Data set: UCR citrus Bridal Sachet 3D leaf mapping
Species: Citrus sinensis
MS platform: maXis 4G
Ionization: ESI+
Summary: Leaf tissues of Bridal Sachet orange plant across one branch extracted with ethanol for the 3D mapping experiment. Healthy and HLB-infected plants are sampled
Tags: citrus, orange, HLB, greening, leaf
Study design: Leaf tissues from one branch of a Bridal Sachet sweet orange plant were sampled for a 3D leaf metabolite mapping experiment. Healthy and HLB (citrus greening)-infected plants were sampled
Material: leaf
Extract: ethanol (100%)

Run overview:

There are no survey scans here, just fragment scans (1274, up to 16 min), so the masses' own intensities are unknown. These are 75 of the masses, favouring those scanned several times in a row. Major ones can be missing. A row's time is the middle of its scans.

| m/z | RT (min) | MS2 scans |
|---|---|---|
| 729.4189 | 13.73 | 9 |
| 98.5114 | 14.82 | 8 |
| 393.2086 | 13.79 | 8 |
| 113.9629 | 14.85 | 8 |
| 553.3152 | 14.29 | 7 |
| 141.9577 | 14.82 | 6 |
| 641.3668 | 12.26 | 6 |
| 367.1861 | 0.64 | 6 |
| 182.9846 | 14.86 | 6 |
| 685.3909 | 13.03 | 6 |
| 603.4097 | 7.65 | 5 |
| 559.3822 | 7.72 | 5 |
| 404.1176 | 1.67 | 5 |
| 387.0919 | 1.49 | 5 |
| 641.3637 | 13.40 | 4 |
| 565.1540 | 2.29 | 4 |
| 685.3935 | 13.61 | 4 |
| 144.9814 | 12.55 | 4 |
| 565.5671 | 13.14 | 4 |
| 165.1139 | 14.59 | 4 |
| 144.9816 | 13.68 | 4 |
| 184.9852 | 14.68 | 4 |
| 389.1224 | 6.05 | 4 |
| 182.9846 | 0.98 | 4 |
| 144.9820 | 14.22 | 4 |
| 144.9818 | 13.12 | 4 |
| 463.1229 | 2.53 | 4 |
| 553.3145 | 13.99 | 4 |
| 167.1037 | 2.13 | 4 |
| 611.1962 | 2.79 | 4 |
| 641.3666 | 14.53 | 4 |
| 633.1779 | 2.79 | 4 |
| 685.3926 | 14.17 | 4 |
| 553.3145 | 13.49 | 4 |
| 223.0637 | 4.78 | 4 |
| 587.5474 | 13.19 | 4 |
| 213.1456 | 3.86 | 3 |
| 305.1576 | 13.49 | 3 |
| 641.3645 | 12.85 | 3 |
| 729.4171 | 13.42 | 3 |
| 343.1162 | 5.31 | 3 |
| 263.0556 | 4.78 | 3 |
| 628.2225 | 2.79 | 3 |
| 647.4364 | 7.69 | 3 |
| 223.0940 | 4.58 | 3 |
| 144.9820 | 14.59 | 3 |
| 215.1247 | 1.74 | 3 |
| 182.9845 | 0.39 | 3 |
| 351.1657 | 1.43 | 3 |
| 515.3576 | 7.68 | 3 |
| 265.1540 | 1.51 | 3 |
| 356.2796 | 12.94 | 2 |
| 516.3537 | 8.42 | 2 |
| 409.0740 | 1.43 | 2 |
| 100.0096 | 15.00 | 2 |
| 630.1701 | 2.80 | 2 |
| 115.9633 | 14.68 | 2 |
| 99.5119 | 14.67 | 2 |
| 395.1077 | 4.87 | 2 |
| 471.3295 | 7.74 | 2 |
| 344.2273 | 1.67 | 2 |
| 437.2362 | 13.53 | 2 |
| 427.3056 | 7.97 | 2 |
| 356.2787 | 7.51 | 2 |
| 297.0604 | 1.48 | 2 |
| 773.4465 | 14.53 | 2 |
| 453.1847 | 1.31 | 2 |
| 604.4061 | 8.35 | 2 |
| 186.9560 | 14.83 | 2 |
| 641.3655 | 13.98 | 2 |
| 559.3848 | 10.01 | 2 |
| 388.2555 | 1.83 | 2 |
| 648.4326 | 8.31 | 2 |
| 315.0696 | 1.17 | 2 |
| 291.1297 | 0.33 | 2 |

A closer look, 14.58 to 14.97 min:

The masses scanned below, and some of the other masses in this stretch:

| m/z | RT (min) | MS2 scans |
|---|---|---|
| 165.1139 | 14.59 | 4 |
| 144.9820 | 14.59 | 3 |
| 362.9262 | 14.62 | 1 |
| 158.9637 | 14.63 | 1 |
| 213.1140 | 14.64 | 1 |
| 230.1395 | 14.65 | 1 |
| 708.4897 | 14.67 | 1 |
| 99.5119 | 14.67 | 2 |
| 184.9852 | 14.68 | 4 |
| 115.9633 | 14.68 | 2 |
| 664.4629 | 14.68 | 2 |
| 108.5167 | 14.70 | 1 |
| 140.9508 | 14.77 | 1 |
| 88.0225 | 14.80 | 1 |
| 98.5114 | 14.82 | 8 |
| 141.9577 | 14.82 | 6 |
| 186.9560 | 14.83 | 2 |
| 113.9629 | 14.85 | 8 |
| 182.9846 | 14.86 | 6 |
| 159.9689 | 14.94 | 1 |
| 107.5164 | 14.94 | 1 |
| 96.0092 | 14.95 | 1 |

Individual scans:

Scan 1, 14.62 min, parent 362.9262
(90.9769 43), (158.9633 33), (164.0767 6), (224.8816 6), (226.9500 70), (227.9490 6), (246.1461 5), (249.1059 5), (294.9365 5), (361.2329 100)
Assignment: Likely salt cluster ion. This scan alone may not settle the call. Confidence 0.78.

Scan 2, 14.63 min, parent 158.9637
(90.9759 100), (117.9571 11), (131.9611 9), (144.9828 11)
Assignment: Likely salt cluster ion. This scan alone may not settle the call. Confidence 0.95.

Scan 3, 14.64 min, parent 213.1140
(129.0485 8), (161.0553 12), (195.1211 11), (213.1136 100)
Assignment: Ion formula probably C12H13N4+. Another ion of the same compound would help confirm this.

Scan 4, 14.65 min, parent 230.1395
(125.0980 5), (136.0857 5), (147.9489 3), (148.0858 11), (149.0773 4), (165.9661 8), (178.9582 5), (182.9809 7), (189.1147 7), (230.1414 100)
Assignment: Composition C12H16N5+; not identified further. This scan alone may not settle the call.

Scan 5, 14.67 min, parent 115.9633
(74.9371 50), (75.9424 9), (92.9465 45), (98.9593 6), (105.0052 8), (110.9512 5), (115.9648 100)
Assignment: Likely inorganic or metal-containing ion. Confidence 0.80.

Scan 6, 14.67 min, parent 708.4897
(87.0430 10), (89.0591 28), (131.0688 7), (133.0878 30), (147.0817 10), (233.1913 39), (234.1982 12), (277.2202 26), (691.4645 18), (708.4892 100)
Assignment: Ion formula probably C36H70NO12+. Confidence 0.60.
Assigned peaks: 87.0430: C4H7O2+; 89.0591: C4H9O2+; 131.0688: C6H11O3+; 691.4645: C36H67O12+; 708.4892: C36H70NO12+ precursor

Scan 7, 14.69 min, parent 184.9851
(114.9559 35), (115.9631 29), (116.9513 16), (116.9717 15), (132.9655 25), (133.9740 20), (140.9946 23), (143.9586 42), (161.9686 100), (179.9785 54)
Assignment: Likely inorganic or metal-containing ion. This scan alone may not settle the call. Confidence 0.78.

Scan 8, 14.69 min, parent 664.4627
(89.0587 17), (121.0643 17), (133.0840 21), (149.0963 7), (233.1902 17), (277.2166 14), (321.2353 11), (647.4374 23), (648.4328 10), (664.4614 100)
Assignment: Ion formula probably C34H66NO11+. Confidence 0.88. Class: Phenol ethers.
Assigned peaks: 89.0587: C4H9O2+; 121.0643: C8H9O+; 133.0840: C6H13O3+; 149.0963: C10H13O+; 277.2166: C18H29O2+; 647.4374: C34H63O11+; 648.4328: C33H62NO11+; 664.4614: C34H66NO11+ precursor

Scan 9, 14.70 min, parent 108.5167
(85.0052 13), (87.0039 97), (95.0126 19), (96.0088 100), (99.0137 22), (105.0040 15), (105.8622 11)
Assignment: Not annotated.

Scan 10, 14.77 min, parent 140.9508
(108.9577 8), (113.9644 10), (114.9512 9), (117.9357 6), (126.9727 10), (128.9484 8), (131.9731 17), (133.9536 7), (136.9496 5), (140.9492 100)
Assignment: Likely inorganic or metal-containing ion. This scan alone may not settle the call. Confidence 0.74.

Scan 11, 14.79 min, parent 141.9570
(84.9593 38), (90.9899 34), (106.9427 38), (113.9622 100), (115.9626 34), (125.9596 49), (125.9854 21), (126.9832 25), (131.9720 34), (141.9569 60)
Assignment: Likely inorganic or metal-containing ion. This scan alone may not settle the call. Confidence 0.78.

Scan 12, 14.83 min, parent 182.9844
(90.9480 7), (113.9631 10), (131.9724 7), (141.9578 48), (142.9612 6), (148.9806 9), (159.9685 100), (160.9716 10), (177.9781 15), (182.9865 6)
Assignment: Likely inorganic or metal-containing ion. Confidence 0.80.

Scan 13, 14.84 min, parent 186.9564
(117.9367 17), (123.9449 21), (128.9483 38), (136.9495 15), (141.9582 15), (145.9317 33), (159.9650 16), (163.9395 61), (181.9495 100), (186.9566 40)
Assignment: Likely inorganic or metal-containing ion. Confidence 0.80.

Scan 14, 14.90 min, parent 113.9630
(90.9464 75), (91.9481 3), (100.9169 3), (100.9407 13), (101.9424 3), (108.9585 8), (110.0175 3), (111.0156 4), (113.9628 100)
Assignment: Likely inorganic or metal-containing ion. Confidence 0.80.

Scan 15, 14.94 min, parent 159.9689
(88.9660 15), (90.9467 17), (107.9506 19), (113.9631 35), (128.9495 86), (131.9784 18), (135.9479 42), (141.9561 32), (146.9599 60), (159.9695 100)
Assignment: Likely inorganic or metal-containing ion. This scan alone may not settle the call. Confidence 0.78.

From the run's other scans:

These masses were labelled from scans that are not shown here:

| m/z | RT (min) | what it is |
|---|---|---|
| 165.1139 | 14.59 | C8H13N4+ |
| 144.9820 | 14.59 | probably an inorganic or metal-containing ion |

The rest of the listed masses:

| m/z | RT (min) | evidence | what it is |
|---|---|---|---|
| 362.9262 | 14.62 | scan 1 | probably a salt cluster ion |
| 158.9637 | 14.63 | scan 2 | probably a salt cluster ion |
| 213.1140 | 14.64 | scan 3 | tentatively C12H13N4+ |
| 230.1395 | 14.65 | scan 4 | probably C12H16N5+ |
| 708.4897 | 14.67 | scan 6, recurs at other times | tentatively C36H70NO12+ (perhaps background, or a peak's tail) |
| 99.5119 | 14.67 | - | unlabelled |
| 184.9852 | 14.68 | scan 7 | probably an inorganic or metal-containing ion |
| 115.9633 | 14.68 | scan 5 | probably an inorganic or metal-containing ion |
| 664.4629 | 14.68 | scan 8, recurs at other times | tentatively C34H66NO11+ (perhaps background, or a peak's tail) |
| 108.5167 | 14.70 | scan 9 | unlabelled |
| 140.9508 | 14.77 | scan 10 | probably an inorganic or metal-containing ion |
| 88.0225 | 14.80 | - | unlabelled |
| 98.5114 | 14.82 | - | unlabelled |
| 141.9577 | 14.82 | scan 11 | probably an inorganic or metal-containing ion |
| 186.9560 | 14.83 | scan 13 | probably an inorganic or metal-containing ion |
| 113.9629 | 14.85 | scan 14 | probably an inorganic or metal-containing ion |
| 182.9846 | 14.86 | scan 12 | probably an inorganic or metal-containing ion |
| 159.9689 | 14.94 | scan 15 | probably an inorganic or metal-containing ion |
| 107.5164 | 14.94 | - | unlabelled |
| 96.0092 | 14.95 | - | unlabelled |